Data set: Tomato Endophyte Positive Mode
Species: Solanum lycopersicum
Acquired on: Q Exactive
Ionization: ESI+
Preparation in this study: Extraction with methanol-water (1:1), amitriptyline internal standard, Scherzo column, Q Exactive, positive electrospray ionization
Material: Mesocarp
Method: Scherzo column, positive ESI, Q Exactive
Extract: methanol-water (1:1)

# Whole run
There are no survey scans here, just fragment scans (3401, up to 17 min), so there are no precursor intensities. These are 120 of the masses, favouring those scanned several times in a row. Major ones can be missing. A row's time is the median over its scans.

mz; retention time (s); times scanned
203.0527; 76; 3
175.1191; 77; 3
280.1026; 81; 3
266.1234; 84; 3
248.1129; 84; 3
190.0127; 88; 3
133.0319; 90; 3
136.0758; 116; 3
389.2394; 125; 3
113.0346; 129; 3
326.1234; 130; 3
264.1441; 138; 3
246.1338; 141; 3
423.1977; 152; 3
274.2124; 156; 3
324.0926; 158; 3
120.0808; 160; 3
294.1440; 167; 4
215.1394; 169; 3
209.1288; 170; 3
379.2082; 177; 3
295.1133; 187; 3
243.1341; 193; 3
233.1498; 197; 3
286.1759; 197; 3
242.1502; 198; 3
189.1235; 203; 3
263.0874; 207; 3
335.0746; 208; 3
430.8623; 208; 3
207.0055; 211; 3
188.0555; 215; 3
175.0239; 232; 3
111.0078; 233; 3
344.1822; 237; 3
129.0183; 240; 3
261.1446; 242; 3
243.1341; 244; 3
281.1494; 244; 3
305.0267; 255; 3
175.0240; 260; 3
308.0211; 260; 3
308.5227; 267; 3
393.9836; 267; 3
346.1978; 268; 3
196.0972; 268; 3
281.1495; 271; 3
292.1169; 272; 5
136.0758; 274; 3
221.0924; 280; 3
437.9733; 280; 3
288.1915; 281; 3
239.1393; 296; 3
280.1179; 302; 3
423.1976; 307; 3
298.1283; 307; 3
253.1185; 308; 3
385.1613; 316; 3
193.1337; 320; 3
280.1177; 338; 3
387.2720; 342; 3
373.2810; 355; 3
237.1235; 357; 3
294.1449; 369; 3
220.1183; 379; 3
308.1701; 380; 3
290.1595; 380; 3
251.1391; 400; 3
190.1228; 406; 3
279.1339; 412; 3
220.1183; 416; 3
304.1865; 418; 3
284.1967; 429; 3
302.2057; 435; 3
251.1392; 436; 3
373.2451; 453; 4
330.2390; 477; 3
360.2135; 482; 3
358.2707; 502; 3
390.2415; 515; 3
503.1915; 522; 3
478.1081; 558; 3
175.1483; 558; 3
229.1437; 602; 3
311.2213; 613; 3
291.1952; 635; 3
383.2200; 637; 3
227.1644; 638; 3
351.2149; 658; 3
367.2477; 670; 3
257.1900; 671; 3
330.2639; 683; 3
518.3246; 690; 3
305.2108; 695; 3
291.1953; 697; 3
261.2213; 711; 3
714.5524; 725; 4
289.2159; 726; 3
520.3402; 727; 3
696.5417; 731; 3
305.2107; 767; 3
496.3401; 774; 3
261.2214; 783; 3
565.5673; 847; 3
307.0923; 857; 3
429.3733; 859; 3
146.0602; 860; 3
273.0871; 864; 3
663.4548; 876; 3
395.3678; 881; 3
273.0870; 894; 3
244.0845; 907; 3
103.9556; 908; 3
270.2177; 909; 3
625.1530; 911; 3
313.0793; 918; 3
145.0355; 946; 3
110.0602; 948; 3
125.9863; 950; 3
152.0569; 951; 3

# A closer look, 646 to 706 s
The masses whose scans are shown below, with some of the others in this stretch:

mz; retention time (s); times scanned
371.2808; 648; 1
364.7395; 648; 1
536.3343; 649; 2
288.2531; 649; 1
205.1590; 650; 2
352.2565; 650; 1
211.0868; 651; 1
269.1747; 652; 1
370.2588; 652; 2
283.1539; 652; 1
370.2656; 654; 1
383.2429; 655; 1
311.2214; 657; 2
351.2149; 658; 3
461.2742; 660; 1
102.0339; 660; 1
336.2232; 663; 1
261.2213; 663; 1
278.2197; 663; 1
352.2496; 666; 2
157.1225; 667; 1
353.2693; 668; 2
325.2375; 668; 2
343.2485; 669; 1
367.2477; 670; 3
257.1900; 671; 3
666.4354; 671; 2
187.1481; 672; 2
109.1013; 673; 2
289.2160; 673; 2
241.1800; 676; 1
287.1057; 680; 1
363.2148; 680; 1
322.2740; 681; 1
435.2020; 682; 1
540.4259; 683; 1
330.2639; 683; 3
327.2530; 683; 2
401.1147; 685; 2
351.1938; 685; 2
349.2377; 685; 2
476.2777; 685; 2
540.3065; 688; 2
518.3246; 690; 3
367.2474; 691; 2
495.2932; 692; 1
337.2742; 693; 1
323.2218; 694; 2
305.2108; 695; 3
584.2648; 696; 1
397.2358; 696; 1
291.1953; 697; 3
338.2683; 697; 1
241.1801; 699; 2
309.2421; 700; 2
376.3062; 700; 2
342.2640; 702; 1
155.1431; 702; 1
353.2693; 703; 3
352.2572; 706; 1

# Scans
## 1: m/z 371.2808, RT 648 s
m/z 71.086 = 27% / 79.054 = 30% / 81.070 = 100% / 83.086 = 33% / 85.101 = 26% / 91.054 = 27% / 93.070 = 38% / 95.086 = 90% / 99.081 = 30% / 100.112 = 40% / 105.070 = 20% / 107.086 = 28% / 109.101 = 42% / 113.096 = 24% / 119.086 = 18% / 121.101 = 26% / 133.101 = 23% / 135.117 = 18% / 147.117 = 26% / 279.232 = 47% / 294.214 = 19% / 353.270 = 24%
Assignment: Ion formula C21H39O5+; adduct and structure open. (p = 0.99).
Annotated peaks:
353.270 C21H37O4+
279.232 C18H31O2+
147.117 C11H15+
135.117 C10H15+
133.101 C10H13+
121.101 C9H13+
119.086 C9H11+
113.096 C7H13O+
109.101 C8H13+
107.086 C8H11+
105.070 C8H9+
99.081 C6H11O+
95.086 C7H11+
93.070 C7H9+
91.054 C7H7+
85.101 C6H13+
83.086 C6H11+
81.070 C6H9+
79.054 C6H7+
71.086 C5H11+

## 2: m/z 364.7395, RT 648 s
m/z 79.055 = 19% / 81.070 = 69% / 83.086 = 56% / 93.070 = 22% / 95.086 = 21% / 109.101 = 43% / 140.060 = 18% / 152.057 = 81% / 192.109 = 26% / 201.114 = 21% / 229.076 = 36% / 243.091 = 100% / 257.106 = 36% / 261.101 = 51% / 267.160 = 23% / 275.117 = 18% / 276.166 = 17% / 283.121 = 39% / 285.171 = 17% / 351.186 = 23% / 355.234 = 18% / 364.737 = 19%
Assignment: Small ions: 109.101 C8H13+, 95.086 C7H11+, 93.070 C7H9+, 83.086 C6H11+, 81.070 C6H9+, 79.055 C6H7+. Formula: undetermined. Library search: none.

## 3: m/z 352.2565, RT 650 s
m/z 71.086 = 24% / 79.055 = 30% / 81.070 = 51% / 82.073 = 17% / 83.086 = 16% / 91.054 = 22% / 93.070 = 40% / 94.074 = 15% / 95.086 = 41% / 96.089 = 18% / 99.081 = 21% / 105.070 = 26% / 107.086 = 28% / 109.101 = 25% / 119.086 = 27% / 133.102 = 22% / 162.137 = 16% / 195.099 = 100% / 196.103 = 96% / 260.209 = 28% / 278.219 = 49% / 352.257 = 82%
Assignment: Ion formula C21H35O4+; adduct and structure open. The selected precursor is its M+1 isotope peak.

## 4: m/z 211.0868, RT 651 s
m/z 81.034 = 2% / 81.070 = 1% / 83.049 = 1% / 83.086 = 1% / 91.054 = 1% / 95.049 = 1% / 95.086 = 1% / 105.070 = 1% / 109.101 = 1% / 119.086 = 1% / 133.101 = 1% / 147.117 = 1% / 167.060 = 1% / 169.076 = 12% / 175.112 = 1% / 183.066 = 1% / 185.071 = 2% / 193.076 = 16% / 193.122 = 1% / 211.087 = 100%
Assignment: Likely 1-acetyl beta carboline, CC(=O)c1nccc2c1[nH]c1ccccc12 or a close isomer (C13H10N2O, [M+H]+). (p = 0.79).
Possible structures for C13H10N2O [M+H]+ (probability):
1-acetyl beta carboline, CC(=O)c1nccc2c1[nH]c1ccccc12 46%
1-(9H-pyrido[3,4-b]indol-4-yl)ethanone, CC(=O)c1cncc2[nH]c3ccccc3c12 6%
1-(3H-benzo[e]benzimidazol-2-yl)ethanone, CC(=O)c1nc2c(ccc3ccccc32)[nH]1 4%
not listed 44%
Annotated peaks:
211.087 precursor
193.076 C13H9N2+
185.071 C11H9N2O+
169.076 C11H9N2+
167.060 C11H7N2+
95.049 C6H7O+
91.054 C7H7+
83.049 C5H7O+
81.034 C5H5O+

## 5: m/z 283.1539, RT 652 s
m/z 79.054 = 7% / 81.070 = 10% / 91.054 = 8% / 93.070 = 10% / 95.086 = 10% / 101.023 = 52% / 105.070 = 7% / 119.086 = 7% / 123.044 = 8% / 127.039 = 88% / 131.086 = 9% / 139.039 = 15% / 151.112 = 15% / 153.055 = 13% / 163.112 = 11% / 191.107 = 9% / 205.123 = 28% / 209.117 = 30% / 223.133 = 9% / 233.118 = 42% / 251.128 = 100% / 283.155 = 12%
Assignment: Ion C15H23O5+, likely [M+H]+ of C15H22O5; structure open. (p = 0.90).
Annotated peaks:
283.155 precursor
251.128 C14H19O4+
233.118 C14H17O3+
223.133 C13H19O3+
209.117 C12H17O3+
205.123 C13H17O2+
191.107 C12H15O2+
163.112 C11H15O+
153.055 C8H9O3+
151.112 C10H15O+
139.039 C7H7O3+
131.086 C10H11+
127.039 C6H7O3+
123.044 C7H7O2+
119.086 C9H11+
105.070 C8H9+
101.023 C4H5O3+
95.086 C7H11+
93.070 C7H9+
91.054 C7H7+
81.070 C6H9+
79.054 C6H7+

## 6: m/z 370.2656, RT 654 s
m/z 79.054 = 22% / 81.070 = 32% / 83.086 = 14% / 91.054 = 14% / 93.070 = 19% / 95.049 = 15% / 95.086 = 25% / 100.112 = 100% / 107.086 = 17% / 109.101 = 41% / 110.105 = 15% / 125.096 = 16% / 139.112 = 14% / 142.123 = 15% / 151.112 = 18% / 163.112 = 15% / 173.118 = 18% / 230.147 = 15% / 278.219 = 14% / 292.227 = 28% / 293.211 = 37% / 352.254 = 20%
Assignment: Small ions: 163.112 C11H15O+, 151.112 C10H15O+, 142.123 C8H16NO+, 139.112 C9H15O+, 125.096 C8H13O+, 109.101 C8H13+, 107.086 C8H11+, 100.112 C6H14N+, 95.086 C7H11+, 95.049 C6H7O+, 93.070 C7H9+, 91.054 C7H7+, 83.086 C6H11+, 81.070 C6H9+, 79.054 C6H7+. Formula: undetermined. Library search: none.

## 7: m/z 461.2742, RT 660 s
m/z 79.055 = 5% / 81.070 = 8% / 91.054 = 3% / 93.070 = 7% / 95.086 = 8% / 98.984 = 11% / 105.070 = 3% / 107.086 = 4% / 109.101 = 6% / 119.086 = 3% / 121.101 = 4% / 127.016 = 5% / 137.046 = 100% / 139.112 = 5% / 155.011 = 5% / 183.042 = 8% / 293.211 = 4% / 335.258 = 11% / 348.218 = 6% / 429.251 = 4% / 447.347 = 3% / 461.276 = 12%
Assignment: Small ions: 139.112 C9H15O+, 137.046 C5H5N4O+, 109.101 C8H13+, 95.086 C7H11+, 93.070 C7H9+, 81.070 C6H9+. Formula: undetermined. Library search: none.

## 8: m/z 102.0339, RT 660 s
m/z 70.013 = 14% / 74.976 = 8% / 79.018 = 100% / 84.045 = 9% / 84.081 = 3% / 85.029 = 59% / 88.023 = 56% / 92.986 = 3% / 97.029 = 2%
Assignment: Formula: undetermined. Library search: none.

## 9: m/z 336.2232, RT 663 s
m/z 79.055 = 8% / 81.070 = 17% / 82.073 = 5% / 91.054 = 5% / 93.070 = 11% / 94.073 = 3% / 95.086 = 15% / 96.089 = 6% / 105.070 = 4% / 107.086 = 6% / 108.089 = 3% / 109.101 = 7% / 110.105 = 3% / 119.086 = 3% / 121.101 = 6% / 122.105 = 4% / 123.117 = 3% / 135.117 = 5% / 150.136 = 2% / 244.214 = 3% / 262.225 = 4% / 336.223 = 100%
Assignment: Ion C18H32NaO4+, likely [M+Na]+ of C18H32O4; structure open. The selected precursor is its M+1 isotope peak. (p = 0.85)

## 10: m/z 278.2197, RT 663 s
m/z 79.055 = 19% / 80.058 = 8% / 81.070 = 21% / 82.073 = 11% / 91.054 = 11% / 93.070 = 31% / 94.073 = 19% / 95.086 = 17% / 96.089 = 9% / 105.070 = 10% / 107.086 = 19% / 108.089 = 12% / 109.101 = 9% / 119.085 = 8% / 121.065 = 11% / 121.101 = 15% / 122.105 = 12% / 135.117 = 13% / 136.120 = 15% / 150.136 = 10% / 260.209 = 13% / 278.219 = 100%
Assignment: Ion formula C18H29O2+; adduct and structure open. The selected precursor is its M+1 isotope peak. (p = 0.98)

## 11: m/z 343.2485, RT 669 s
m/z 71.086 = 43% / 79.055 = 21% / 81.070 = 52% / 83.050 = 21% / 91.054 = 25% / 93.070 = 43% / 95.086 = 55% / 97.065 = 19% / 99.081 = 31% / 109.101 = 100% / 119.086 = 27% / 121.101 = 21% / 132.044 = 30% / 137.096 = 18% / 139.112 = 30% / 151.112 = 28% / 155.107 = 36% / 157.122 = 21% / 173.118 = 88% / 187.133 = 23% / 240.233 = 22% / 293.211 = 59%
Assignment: Ion C19H35O5+, likely [M+H]+ of C19H34O5; structure open. (p = 0.84).
Annotated peaks:
293.211 C18H29O3+
187.133 C10H19O3+
173.118 C9H17O3+
157.122 C9H17O2+
155.107 C9H15O2+
151.112 C10H15O+
139.112 C9H15O+
137.096 C9H13O+
121.101 C9H13+
119.086 C9H11+
109.101 C8H13+
99.081 C6H11O+
97.065 C6H9O+
95.086 C7H11+
93.070 C7H9+
91.054 C7H7+
83.050 C5H7O+
81.070 C6H9+
79.055 C6H7+
71.086 C5H11+

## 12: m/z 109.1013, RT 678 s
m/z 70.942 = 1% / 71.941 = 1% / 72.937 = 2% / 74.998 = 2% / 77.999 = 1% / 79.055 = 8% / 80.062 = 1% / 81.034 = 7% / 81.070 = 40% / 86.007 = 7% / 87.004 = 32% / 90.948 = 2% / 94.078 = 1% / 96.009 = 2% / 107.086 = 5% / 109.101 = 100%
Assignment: Ion formula C8H13+; adduct and structure open.

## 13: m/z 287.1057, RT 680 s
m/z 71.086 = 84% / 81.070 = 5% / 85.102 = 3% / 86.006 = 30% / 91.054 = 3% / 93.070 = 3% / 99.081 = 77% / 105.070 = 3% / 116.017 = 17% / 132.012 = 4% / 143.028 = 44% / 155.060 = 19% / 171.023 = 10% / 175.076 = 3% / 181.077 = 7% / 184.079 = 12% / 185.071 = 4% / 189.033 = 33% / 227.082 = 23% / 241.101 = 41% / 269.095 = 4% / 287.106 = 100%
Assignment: Ion C12H19N2O4S+, likely [M+H]+ of C12H18N2O4S; structure open. (p = 0.74).
Possible structures for C12H18N2O4S [M+H]+ (probability):
CCCCCC(=O)C1=NC(C(=O)NCC(=O)O)CS1 (in silico) 12%
not listed 88%
Annotated peaks:
287.106 precursor
269.095 C12H17N2O3S+
241.101 C11H17N2O2S+
189.033 C6H9N2O3S+
185.071 C11H9N2O+
184.079 C9H14NOS+
181.077 C12H9N2+
175.076 C11H11O2+
171.023 C6H7N2O2S+
155.060 C10H7N2+
143.028 C5H7N2OS+
132.012 C4H6NO2S+
116.017 C4H6NOS+
99.081 C6H11O+
86.006 C3H4NS+
81.070 C6H9+
71.086 C5H11+

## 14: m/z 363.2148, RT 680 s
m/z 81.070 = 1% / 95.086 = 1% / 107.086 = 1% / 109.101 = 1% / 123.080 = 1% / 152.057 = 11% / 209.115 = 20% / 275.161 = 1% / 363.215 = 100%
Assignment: Tentative composition C19H32NaO5+. Another ion of the same compound would help confirm this. (p = 0.78).
Annotated peaks:
363.215 precursor
209.115 C10H18NaO3+
107.086 C8H11+
95.086 C7H11+
81.070 C6H9+

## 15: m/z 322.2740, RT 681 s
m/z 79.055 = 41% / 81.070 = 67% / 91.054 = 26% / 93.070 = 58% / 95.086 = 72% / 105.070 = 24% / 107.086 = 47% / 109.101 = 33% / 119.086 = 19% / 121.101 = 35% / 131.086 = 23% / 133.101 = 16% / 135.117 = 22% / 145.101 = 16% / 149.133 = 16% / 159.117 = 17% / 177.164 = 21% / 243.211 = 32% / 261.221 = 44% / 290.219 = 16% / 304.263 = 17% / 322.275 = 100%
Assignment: Tentatively the lipid NAE 18:3 (C20H35NO2, [M+H]+). (p = 0.57).
Annotated peaks:
322.275 precursor
304.263 C20H34NO+
261.221 C18H29O+
243.211 C18H27+
177.164 C13H21+
159.117 C12H15+
149.133 C11H17+
145.101 C11H13+
135.117 C10H15+
133.101 C10H13+
131.086 C10H11+
121.101 C9H13+
119.086 C9H11+
109.101 C8H13+
107.086 C8H11+
105.070 C8H9+
95.086 C7H11+
93.070 C7H9+
91.054 C7H7+
81.070 C6H9+
79.055 C6H7+

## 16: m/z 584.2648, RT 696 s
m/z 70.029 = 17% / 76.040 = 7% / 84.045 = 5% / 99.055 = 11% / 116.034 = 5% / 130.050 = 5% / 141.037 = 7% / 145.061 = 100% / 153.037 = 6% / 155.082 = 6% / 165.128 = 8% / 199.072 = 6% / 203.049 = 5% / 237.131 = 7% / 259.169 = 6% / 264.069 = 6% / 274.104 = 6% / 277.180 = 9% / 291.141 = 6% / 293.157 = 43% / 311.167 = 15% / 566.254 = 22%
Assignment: Mass differences fit H2O to 566.254. Small ions: 165.128 C11H17O+, 155.082 C7H11N2O2+, 145.061 C5H9N2O3+, 99.055 C4H7N2O+, 76.040 C2H6NO2+, 70.029 C3H4NO+. Formula candidates: C28H38N7O5S+ 0.11. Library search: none.

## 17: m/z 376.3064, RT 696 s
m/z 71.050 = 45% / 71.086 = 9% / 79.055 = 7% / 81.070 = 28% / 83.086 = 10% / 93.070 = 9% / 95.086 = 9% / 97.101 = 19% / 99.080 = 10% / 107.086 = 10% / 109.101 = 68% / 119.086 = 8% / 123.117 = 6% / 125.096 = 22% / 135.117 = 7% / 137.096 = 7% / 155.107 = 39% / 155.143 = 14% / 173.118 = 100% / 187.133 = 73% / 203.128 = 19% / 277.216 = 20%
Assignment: Ion C20H42NO5+, likely [M+NH4]+ of C20H38O5; structure open. (p = 0.88).
Annotated peaks:
277.216 C18H29O2+
203.128 C10H19O4+
187.133 C10H19O3+
173.118 C9H17O3+
155.143 C10H19O+
155.107 C9H15O2+
137.096 C9H13O+
135.117 C10H15+
125.096 C8H13O+
123.117 C9H15+
119.086 C9H11+
109.101 C8H13+
107.086 C8H11+
99.080 C6H11O+
97.101 C7H13+
95.086 C7H11+
93.070 C7H9+
83.086 C6H11+
81.070 C6H9+
79.055 C6H7+
71.086 C5H11+
71.050 C4H7O+

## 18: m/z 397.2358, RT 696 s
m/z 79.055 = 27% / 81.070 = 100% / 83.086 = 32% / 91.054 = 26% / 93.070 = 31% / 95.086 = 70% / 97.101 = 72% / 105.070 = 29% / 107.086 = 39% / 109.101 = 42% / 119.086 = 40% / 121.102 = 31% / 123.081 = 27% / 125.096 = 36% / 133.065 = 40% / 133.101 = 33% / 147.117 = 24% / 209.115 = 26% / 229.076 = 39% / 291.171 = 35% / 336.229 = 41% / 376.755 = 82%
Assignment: Appears at about the same time as scan 17, and the two masses fit one molecule, C20H38O5, as [M+NH4]+ there and [M+K]+ here. That would make the ion C20H38KO5+.
Annotated peaks:
147.117 C11H15+
133.101 C10H13+
133.065 C9H9O+
125.096 C8H13O+
123.081 C8H11O+
121.102 C9H13+
119.086 C9H11+
109.101 C8H13+
107.086 C8H11+
105.070 C8H9+
97.101 C7H13+
95.086 C7H11+
93.070 C7H9+
91.054 C7H7+
83.086 C6H11+
81.070 C6H9+
79.055 C6H7+

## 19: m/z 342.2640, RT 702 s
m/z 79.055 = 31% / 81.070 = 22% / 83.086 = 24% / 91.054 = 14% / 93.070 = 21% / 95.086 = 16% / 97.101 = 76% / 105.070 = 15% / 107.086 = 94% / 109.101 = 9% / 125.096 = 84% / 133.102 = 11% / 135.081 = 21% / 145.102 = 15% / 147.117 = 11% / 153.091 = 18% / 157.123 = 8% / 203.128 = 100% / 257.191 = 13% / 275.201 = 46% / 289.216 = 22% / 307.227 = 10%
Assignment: Ion formula C19H36NO4+; adduct and structure open. (p = 0.98).
Annotated peaks:
307.227 C19H31O3+
289.216 C19H29O2+
275.201 C18H27O2+
257.191 C18H25O+
203.128 C10H19O4+
157.123 C9H17O2+
153.091 C9H13O2+
147.117 C11H15+
145.102 C11H13+
135.081 C9H11O+
133.102 C10H13+
125.096 C8H13O+
109.101 C8H13+
107.086 C8H11+
105.070 C8H9+
97.101 C7H13+
95.086 C7H11+
93.070 C7H9+
91.054 C7H7+
83.086 C6H11+
81.070 C6H9+
79.055 C6H7+

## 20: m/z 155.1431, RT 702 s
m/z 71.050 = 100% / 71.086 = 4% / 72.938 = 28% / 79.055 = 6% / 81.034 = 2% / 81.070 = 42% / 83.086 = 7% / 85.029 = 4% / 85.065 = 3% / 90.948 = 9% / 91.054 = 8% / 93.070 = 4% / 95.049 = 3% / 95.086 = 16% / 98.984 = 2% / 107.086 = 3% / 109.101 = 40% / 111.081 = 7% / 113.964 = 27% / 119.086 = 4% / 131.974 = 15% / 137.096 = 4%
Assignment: Ion C10H19O+, likely [M+H]+ of C10H18O; structure open. (p = 0.96).
Possible structures for C10H18O [M+H]+ (probability):
dec-3-en-2-one, CCCCCCC=CC(C)=O 36%
dec-2-enal, CCCCCCCC=CC=O 8%
Linalool, C=CC(C)(O)CCC=C(C)C 8%
not listed 48%
Annotated peaks:
111.081 C7H11O+
109.101 C8H13+
95.086 C7H11+
93.070 C7H9+
83.086 C6H11+
81.070 C6H9+
79.055 C6H7+
71.050 C4H7O+

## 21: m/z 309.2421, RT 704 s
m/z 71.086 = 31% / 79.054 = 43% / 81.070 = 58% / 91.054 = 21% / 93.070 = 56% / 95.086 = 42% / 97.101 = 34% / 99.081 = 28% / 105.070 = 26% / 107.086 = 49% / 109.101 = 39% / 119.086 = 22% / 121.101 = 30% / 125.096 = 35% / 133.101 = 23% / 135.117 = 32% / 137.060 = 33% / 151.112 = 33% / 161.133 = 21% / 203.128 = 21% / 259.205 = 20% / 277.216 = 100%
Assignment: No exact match. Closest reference: FA 18:3;O ([M+H]+ 295.2268), shifted by +14.0157 (+CH2). Ion C19H33O3+, neutral C19H32O3. The link is tentative.
Annotated peaks:
277.216 C18H29O2+
161.133 C12H17+
151.112 C10H15O+
135.117 C10H15+
133.101 C10H13+
125.096 C8H13O+
121.101 C9H13+
119.086 C9H11+
109.101 C8H13+
107.086 C8H11+
105.070 C8H9+
99.081 C6H11O+
97.101 C7H13+
95.086 C7H11+
93.070 C7H9+
91.054 C7H7+
81.070 C6H9+
79.054 C6H7+
71.086 C5H11+

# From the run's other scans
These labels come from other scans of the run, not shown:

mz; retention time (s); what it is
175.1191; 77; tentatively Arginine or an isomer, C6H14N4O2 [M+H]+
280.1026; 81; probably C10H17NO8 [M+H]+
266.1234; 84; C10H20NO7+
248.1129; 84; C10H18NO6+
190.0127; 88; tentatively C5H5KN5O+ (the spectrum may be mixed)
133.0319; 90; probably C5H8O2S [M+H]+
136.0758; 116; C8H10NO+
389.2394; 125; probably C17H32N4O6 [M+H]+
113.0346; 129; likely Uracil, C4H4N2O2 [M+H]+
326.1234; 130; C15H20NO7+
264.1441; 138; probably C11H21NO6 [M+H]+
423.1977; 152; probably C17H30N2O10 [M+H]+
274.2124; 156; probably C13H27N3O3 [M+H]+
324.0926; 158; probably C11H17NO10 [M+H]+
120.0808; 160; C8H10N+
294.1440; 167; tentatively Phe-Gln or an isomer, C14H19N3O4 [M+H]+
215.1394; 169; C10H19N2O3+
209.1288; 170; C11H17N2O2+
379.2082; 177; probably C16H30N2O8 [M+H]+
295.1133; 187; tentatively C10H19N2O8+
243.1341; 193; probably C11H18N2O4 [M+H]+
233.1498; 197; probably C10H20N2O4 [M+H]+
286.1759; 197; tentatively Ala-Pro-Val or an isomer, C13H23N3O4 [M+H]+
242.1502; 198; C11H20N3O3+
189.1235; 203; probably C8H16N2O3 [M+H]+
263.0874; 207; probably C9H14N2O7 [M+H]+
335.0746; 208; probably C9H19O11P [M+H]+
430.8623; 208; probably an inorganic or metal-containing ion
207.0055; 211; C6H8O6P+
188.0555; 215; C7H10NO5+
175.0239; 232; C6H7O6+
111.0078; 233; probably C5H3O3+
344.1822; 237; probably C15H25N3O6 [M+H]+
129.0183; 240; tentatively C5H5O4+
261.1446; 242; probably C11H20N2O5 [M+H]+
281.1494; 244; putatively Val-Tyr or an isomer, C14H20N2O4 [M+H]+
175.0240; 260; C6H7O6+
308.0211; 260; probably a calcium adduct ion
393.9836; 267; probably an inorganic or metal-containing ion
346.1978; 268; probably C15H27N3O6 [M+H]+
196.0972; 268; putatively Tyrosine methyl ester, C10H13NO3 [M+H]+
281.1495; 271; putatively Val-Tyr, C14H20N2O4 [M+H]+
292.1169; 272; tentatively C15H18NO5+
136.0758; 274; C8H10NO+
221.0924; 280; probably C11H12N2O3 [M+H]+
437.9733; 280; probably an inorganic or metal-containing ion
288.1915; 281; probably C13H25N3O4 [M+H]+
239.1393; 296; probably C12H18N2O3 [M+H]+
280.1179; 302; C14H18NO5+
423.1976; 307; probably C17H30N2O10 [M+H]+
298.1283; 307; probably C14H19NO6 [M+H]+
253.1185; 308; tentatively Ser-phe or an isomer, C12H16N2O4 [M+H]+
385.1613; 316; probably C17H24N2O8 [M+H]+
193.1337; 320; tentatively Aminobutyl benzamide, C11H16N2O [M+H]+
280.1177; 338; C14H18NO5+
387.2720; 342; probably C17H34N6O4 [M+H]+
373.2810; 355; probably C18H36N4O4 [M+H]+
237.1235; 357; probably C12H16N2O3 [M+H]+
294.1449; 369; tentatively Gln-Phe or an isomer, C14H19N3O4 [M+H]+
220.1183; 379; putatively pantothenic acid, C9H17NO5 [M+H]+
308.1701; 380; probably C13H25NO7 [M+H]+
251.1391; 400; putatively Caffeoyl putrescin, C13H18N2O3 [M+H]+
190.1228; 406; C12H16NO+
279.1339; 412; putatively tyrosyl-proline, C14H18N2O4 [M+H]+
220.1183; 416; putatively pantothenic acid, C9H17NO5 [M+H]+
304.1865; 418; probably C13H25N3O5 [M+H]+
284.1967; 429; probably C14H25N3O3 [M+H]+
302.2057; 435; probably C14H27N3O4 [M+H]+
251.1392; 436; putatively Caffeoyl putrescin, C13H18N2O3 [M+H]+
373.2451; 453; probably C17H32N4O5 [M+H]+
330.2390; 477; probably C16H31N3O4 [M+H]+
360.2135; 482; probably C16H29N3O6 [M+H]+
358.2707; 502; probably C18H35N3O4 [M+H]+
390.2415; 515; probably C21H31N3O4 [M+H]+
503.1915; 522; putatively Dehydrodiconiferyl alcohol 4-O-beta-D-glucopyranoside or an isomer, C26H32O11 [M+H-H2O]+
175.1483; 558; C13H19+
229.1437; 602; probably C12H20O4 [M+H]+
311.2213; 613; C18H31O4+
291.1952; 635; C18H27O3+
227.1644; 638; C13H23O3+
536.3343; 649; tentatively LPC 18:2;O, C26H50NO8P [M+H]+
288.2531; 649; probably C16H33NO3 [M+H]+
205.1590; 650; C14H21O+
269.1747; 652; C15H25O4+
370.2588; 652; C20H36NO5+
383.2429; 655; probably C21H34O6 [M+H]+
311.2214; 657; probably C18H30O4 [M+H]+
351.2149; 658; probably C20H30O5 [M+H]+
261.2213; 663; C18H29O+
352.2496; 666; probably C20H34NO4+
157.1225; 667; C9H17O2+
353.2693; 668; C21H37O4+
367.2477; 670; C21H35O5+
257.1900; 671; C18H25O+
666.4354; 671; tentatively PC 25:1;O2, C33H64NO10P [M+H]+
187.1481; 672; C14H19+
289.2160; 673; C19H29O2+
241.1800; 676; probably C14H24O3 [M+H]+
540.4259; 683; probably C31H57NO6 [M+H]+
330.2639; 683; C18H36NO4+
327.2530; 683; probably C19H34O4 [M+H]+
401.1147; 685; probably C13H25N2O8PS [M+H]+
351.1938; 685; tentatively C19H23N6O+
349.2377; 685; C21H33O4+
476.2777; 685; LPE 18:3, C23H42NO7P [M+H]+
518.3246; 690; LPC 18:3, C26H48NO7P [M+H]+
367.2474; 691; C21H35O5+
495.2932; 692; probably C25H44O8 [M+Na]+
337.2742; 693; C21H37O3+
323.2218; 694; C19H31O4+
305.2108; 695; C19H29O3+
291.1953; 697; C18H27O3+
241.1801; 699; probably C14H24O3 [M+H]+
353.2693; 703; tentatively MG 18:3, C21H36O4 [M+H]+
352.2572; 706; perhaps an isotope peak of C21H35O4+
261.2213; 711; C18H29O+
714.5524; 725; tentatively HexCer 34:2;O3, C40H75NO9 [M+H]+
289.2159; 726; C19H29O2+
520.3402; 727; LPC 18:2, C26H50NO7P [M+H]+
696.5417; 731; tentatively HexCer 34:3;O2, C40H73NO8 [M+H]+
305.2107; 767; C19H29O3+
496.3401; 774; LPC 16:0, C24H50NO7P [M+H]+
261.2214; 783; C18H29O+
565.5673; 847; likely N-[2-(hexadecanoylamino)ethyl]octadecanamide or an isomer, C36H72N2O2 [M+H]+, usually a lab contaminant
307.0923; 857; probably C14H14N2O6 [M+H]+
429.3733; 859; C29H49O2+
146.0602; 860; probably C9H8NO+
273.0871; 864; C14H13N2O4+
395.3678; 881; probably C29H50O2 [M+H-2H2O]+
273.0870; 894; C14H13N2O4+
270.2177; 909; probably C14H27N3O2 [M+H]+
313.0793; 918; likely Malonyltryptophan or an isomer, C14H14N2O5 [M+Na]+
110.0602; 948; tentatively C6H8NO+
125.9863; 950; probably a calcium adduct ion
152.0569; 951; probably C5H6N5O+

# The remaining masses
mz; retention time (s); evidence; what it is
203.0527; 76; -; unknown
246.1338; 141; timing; probably [M+H-H2O]+ of the molecule that gives 264.1441 (C11H21NO6)
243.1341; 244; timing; probably [M+H-H2O]+ of the molecule that gives 261.1446 (C11H20N2O5)
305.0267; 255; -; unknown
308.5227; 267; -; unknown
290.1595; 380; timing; probably [M+H-H2O]+ of the molecule that gives 308.1701 (C13H25NO7)
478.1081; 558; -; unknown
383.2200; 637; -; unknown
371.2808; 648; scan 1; C21H39O5+
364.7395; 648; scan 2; unknown
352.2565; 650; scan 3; perhaps an isotope peak of C21H35O4+
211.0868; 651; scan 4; likely 1-acetyl beta carboline or an isomer, C13H10N2O [M+H]+
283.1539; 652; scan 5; probably C15H22O5 [M+H]+
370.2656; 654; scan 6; unknown
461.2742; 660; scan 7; unknown
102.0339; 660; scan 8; unknown
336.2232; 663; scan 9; perhaps an isotope peak of C18H32NaO4+
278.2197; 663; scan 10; perhaps an isotope peak of C18H29O2+
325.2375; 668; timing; probably [M+H-H2O]+ of the molecule that gives 343.2485 (C19H34O5)
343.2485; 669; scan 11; probably C19H34O5 [M+H]+
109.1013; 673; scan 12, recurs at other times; probably C8H13+ (perhaps background, or a peak's tail)
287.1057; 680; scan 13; probably C12H18N2O4S [M+H]+
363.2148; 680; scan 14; tentatively C19H32NaO5+
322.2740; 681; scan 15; tentatively NAE 18:3, C20H35NO2 [M+H]+
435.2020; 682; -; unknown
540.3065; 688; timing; probably [M+Na]+ of the molecule that gives 518.3246 (LPC 18:3)
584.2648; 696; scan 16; unknown
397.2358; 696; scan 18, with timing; probably [M+K]+ of the molecule that gives 376.3062 (C20H38O5)
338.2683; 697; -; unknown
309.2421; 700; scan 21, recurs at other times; probably C19H32O3 [M+H]+ (perhaps background, or a peak's tail)
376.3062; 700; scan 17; probably C20H38O5 [M+NH4]+
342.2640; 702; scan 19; C19H36NO4+
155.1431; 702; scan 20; probably C10H18O [M+H]+
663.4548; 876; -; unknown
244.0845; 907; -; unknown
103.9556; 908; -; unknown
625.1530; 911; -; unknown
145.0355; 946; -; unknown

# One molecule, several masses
- At 138 s, 2 masses probably come from one molecule, C11H21NO6: 264.1441 [M+H]+ and 246.1338 [M+H-H2O]+.
- At 242 s, 2 masses probably come from one molecule, C11H20N2O5: 261.1446 [M+H]+ and 243.1341 [M+H-H2O]+.
- At 380 s, 2 masses probably come from one molecule, C13H25NO7: 308.1701 [M+H]+ and 290.1595 [M+H-H2O]+.
- At 669 s, 2 masses probably come from one molecule, C19H34O5: 343.2485 [M+H]+ and 325.2375 [M+H-H2O]+.
- At 690 s, 2 masses probably come from one molecule, LPC 18:3 (C26H48NO7P): 518.3246 [M+H]+ and 540.3065 [M+Na]+.
- At 700 s, 2 masses probably come from one molecule, C20H38O5: 376.3062 [M+NH4]+ and 397.2358 [M+K]+.